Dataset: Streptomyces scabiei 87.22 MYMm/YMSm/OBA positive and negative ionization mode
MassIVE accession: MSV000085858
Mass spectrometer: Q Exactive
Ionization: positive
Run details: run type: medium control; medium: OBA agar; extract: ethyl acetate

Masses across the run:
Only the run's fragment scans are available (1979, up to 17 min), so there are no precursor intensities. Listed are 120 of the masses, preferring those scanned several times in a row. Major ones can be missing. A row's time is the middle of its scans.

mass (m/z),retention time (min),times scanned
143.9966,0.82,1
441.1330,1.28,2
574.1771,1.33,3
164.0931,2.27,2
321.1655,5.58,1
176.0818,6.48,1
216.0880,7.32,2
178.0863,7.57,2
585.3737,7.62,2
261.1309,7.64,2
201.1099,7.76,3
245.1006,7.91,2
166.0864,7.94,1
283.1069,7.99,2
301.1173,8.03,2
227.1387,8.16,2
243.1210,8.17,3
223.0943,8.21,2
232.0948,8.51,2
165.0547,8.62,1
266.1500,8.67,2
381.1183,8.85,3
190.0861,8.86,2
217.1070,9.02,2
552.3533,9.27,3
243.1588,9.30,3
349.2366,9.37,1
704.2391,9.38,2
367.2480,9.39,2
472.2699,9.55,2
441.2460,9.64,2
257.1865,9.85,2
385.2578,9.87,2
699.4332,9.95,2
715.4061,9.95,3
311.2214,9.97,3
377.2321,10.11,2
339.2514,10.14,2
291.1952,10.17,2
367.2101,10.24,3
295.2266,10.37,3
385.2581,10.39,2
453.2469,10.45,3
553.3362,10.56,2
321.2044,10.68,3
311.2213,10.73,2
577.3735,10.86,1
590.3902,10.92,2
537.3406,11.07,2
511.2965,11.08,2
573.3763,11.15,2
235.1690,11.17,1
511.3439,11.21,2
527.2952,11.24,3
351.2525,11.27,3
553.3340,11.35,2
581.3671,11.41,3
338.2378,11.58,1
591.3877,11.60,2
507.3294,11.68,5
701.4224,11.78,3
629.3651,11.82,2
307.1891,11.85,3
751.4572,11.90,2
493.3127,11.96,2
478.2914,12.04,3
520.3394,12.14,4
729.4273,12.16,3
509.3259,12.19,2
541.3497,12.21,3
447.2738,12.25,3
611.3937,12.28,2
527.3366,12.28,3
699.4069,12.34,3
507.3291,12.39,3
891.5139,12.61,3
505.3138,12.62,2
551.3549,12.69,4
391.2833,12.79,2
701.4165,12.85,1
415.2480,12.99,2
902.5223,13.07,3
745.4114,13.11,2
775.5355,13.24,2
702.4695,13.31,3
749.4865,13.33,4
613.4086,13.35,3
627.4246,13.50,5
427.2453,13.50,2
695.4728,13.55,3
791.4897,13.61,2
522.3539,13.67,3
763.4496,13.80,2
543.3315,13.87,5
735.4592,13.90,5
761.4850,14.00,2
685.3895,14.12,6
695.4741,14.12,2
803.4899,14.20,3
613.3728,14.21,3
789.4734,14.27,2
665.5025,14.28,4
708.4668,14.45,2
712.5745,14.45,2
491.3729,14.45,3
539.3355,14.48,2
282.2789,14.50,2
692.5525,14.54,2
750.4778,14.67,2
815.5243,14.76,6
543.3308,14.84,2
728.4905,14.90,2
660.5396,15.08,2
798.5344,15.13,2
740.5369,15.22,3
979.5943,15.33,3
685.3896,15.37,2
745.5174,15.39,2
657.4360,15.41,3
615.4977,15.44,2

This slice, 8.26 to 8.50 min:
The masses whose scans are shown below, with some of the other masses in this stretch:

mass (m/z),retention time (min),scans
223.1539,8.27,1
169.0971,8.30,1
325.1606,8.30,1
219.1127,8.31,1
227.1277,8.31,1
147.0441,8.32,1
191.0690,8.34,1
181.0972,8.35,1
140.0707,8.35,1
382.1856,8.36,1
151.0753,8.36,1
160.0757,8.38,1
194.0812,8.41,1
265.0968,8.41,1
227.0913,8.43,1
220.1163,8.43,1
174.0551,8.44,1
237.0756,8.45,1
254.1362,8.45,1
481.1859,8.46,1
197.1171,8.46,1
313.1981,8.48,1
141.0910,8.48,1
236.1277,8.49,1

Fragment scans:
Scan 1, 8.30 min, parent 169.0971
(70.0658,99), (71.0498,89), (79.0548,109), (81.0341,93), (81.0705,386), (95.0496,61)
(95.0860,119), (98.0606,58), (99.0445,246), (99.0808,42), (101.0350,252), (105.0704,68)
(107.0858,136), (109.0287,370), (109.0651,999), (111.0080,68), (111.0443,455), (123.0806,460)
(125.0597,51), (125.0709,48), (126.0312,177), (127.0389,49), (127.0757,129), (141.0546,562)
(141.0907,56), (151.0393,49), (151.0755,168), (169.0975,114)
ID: Ion C8H13N2O2+, likely [M+H]+ of C8H12N2O2; structure open.
Annotated peaks: 169.0975 = precursor | 127.0757 = C7H11O2+ | 125.0709 = C6H9N2O+ | 125.0597 = C7H9O2+ | 111.0443 = C6H7O2+ | 109.0651 = C7H9O+ | 109.0287 = C6H5O2+ | 101.0350 = C3H5N2O2+ | 99.0808 = C6H11O+ | 99.0445 = C5H7O2+ | 98.0606 = C5H8NO+ | 95.0860 = C7H11+ | 95.0496 = C6H7O+ | 81.0705 = C6H9+ | 81.0341 = C5H5O+ | 79.0548 = C6H7+ | 71.0498 = C4H7O+ | 70.0658 = C4H8N+

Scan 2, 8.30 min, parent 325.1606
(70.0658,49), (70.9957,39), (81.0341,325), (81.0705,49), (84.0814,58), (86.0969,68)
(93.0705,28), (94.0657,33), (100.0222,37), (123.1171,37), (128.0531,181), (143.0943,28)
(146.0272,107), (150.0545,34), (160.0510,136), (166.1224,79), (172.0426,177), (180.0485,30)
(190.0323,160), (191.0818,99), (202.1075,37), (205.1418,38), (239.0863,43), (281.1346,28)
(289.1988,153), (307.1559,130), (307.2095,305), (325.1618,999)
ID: Fragments with one fitting formula: 123.1171 C9H15+, 94.0657 C6H8N+, 93.0705 C7H9+, 86.0969 C5H12N+, 84.0814 C5H10N+, 81.0705 C6H9+, 81.0341 C5H5O+.

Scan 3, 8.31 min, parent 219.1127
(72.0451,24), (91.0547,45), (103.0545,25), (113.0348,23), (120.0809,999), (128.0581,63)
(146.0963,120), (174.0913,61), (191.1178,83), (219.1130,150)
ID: Ion formula C12H15N2O2+; adduct and structure open. Class: Carboxylic acids and derivatives.
Annotated peaks: 219.1130 = precursor | 191.1178 = C11H15N2O+ | 174.0913 = C11H12NO+ | 146.0963 = C10H12N+ | 120.0809 = C8H10N+ | 91.0547 = C7H7+
Possible structures for C12H14N2O2 [M+H]+ (probability): Cyclo(L-Phe-Ala), CC1NC(=O)C(Cc2ccccc2)NC1=O (0.46) | not listed (0.54)

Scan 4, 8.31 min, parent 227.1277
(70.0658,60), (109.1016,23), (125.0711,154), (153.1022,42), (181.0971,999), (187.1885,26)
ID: Tentative composition C12H19O4+. The call may need more than this one scan. Some main peaks are unassigned, so the spectrum may be mixed.

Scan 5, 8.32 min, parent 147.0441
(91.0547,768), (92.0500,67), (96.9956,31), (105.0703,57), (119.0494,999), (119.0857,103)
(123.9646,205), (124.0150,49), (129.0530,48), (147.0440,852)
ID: Ion formula C9H7O2+; adduct and structure open.
Annotated peaks: 147.0440 = precursor | 119.0494 = C8H7O+ | 91.0547 = C7H7+

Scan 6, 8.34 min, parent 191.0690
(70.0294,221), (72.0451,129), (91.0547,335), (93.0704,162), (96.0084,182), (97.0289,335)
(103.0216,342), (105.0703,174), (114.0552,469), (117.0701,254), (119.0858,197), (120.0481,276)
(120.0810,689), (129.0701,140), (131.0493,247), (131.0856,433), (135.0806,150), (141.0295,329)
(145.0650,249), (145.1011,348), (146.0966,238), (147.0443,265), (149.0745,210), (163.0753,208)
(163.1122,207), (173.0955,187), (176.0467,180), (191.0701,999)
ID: Losses from the precursor: CO to 163.0753, CH2O2 to 145.0650, C2H4O2 to 131.0493. Fragments with one fitting formula: 135.0806 C9H11O+, 131.0856 C10H11+, 129.0701 C10H9+, 119.0858 C9H11+, 117.0701 C9H9+, 105.0703 C8H9+, 97.0289 C5H5O2+, 93.0704 C7H9+, 91.0547 C7H7+.

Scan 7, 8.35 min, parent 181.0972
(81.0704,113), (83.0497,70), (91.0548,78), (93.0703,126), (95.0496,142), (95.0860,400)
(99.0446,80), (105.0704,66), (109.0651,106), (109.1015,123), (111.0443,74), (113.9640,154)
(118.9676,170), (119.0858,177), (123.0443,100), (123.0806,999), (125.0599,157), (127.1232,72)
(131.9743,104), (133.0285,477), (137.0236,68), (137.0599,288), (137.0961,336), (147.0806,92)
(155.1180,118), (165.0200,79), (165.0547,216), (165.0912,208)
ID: Tentative composition C9H13N2O2+.
Annotated peaks: 137.0599 = C8H9O2+ | 125.0599 = C7H9O2+ | 123.0806 = C8H11O+ | 123.0443 = C7H7O2+ | 111.0443 = C6H7O2+ | 109.1015 = C8H13+ | 109.0651 = C7H9O+ | 105.0704 = C8H9+ | 99.0446 = C5H7O2+ | 95.0860 = C7H11+ | 95.0496 = C6H7O+ | 93.0703 = C7H9+ | 91.0548 = C7H7+ | 83.0497 = C5H7O+ | 81.0704 = C6H9+

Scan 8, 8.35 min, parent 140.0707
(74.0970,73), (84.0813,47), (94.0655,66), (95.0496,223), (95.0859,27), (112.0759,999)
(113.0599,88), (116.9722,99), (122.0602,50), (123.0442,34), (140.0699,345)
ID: Ion formula C7H10NO2+; adduct and structure open.
Annotated peaks: 140.0699 = precursor | 122.0602 = C7H8NO+ | 113.0599 = C6H9O2+ | 112.0759 = C6H10NO+ | 95.0496 = C6H7O+ | 94.0655 = C6H8N+ | 84.0813 = C5H10N+

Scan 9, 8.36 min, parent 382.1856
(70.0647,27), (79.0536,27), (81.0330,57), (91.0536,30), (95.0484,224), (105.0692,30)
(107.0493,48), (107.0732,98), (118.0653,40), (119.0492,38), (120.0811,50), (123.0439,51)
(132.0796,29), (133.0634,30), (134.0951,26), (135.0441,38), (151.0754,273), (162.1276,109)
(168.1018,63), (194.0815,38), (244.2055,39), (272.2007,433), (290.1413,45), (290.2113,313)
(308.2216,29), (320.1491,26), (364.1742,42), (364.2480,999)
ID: Tentative composition C19H28NO7+.
Annotated peaks: 168.1018 = C9H14NO2+ | 162.1276 = C11H16N+ | 151.0754 = C9H11O2+ | 123.0439 = C7H7O2+ | 120.0811 = C8H10N+ | 107.0493 = C7H7O+ | 95.0484 = C6H7O+ | 81.0330 = C5H5O+

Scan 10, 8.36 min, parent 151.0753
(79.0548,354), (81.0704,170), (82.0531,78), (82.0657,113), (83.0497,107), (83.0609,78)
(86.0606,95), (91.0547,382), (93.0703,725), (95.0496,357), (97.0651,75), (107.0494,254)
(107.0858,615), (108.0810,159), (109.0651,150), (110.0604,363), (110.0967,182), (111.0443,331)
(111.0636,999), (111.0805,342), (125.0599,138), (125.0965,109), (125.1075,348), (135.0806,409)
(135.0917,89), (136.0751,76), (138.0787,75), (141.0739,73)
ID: Ion formula C9H11O2+; adduct and structure open.
Annotated peaks: 125.0599 = C7H9O2+ | 111.0443 = C6H7O2+ | 109.0651 = C7H9O+ | 107.0858 = C8H11+ | 107.0494 = C7H7O+ | 97.0651 = C6H9O+ | 95.0496 = C6H7O+ | 93.0703 = C7H9+ | 91.0547 = C7H7+ | 83.0497 = C5H7O+ | 81.0704 = C6H9+ | 79.0548 = C6H7+

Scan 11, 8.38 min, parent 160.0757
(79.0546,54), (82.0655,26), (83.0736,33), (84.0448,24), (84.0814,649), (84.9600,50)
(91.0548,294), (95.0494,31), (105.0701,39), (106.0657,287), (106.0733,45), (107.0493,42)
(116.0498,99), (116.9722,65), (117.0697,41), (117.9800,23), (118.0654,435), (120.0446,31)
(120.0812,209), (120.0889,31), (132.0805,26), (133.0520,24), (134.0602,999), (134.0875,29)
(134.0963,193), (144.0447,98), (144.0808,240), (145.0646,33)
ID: Ion formula C10H10NO+; adduct and structure open.
Annotated peaks: 144.0447 = C9H6NO+ | 134.0602 = C8H8NO+ | 118.0654 = C8H8N+ | 117.0697 = C9H9+ | 116.0498 = C8H6N+ | 107.0493 = C7H7O+ | 106.0657 = C7H8N+ | 91.0548 = C7H7+ | 79.0546 = C6H7+

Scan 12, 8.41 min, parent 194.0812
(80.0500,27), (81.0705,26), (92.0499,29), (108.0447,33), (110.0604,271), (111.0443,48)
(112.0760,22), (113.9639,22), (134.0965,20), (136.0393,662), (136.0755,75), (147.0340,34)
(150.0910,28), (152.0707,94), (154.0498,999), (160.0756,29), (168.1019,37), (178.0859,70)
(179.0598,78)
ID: Ion formula C10H12NO3+; adduct and structure open.
Annotated peaks: 154.0498 = C7H8NO3+ | 152.0707 = C8H10NO2+ | 136.0755 = C8H10NO+ | 136.0393 = C7H6NO2+ | 111.0443 = C6H7O2+ | 110.0604 = C6H8NO+

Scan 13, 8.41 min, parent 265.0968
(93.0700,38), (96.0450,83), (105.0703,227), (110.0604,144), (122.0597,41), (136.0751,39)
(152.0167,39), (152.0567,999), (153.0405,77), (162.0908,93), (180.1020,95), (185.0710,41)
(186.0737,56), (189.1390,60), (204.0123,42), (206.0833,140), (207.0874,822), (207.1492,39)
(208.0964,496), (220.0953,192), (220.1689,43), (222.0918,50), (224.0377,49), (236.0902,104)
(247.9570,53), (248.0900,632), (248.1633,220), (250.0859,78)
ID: Ion formula C16H13N2O2+; adduct and structure open. A better scan would help confirm this. Some main peaks are unassigned, so the spectrum may be mixed.

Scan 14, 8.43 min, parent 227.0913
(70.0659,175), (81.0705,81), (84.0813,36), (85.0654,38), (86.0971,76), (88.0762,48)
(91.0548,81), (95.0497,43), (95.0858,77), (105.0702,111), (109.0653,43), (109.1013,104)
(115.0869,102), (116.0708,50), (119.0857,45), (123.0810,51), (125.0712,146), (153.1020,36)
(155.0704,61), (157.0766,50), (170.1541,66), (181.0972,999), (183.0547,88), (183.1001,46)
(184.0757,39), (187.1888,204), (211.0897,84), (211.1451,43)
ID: Fragments with one fitting formula: 155.0704 C8H11O3+, 125.0712 C6H9N2O+, 123.0810 C8H11O+, 115.0869 C5H11N2O+, 109.1013 C8H13+, 105.0702 C8H9+, 95.0858 C7H11+, 91.0548 C7H7+, 81.0705 C6H9+.

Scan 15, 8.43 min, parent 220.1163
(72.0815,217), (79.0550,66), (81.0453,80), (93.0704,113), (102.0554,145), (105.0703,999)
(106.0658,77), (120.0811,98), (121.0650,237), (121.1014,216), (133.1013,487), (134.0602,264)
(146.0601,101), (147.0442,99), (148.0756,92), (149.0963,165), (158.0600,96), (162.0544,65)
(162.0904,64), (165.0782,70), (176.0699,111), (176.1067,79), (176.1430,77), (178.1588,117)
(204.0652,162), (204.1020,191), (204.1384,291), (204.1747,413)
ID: Fragments with one fitting formula: 133.1013 C10H13+, 121.1014 C9H13+, 120.0811 C8H10N+, 106.0658 C7H8N+, 105.0703 C8H9+, 93.0704 C7H9+, 81.0453 C4H5N2+.

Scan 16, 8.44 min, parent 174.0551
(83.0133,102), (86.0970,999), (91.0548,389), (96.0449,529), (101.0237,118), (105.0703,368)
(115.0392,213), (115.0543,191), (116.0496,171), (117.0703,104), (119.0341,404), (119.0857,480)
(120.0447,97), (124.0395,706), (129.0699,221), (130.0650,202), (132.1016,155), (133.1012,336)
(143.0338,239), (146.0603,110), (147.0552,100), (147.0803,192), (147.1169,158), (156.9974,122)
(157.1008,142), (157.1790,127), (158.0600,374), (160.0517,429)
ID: Tentative composition C10H8NO2+. Some main peaks are unassigned, so the spectrum may be mixed.

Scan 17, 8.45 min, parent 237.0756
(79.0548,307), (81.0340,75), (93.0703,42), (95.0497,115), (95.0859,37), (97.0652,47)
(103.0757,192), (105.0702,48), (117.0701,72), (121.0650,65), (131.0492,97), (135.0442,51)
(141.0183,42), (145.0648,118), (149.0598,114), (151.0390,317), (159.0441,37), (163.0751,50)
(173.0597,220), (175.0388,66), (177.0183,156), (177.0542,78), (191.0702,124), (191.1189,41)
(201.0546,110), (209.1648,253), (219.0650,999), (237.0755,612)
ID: Ion C12H13O5+, likely [M+H]+ of C12H12O5; structure open.
Annotated peaks: 237.0755 = precursor | 219.0650 = C12H11O4+ | 201.0546 = C12H9O3+ | 191.0702 = C11H11O3+ | 177.0542 = C10H9O3+ | 177.0183 = C9H5O4+ | 175.0388 = C10H7O3+ | 173.0597 = C11H9O2+ | 163.0751 = C10H11O2+ | 151.0390 = C8H7O3+ | 149.0598 = C9H9O2+ | 145.0648 = C10H9O+ | 141.0183 = C6H5O4+ | 135.0442 = C8H7O2+ | 131.0492 = C9H7O+ | 121.0650 = C8H9O+ | 117.0701 = C9H9+ | 105.0702 = C8H9+ | 97.0652 = C6H9O+ | 95.0497 = C6H7O+ | 93.0703 = C7H9+ | 81.0340 = C5H5O+ | 79.0548 = C6H7+

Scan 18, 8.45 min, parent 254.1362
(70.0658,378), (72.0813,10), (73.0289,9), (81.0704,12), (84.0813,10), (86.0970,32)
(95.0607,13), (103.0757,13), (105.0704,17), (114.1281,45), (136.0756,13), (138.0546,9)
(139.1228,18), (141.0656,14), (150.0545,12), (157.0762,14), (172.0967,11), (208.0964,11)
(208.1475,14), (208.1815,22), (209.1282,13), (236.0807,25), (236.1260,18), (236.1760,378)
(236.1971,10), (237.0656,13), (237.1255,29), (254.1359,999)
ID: Fragments with one fitting formula: 114.1281 C7H16N+, 86.0970 C5H12N+.

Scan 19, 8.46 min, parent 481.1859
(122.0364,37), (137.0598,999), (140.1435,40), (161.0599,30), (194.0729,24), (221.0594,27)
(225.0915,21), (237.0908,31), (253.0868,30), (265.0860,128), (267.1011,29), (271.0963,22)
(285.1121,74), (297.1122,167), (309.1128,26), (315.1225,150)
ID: Tentative composition C27H29O8+.
Annotated peaks: 315.1225 = C18H19O5+ | 297.1122 = C18H17O4+ | 285.1121 = C17H17O4+ | 265.0860 = C17H13O3+ | 137.0598 = C8H9O2+

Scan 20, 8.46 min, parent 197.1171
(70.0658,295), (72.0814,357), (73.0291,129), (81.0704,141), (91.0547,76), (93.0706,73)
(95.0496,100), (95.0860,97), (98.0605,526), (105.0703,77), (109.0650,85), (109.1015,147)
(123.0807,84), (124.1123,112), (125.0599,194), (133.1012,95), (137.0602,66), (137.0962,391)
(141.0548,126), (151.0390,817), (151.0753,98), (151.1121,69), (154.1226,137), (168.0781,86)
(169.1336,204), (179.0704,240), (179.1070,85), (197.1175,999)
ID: Losses from the precursor: C2H6O to 151.0753, C4H8 to 141.0548, C2H4O2 to 137.0962, CH2O2 + H2O to 133.1012. Fragments with one fitting formula: 151.1121 C10H15O+, 141.0548 C7H9O3+, 137.0962 C9H13O+, 137.0602 C8H9O2+, 133.1012 C10H13+, 125.0599 C7H9O2+, 124.1123 C8H14N+, 123.0807 C8H11O+, 109.1015 C8H13+, 109.0650 C7H9O+, 105.0703 C8H9+, 95.0860 C7H11+, 95.0496 C6H7O+, 91.0547 C7H7+, 81.0704 C6H9+.

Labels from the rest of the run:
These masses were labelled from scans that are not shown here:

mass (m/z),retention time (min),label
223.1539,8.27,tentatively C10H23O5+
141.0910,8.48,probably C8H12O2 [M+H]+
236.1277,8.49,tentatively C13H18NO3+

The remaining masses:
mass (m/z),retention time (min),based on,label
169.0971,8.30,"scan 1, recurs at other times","probably C8H12N2O2 [M+H]+ (perhaps background, or a peak's tail)"
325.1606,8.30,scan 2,not assigned
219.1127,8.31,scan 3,C12H15N2O2+
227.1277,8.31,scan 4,tentatively C12H19O4+ (the spectrum may be mixed)
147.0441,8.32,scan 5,C9H7O2+
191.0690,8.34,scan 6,not assigned
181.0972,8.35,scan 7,tentatively C9H13N2O2+
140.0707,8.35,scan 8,C7H10NO2+
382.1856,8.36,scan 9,tentatively C19H28NO7+
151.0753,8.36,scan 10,C9H11O2+
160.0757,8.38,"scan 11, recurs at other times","C10H10NO+ (perhaps background, or a peak's tail)"
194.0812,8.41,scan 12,C10H12NO3+
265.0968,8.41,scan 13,probably C16H13N2O2+ (the spectrum may be mixed)
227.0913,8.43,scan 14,not assigned
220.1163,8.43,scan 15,not assigned
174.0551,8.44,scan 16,tentatively C10H8NO2+ (the spectrum may be mixed)
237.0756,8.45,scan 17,probably C12H12O5 [M+H]+
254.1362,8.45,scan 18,not assigned
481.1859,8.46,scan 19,tentatively C27H29O8+
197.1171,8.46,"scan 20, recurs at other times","not assigned (perhaps background, or a peak's tail)"
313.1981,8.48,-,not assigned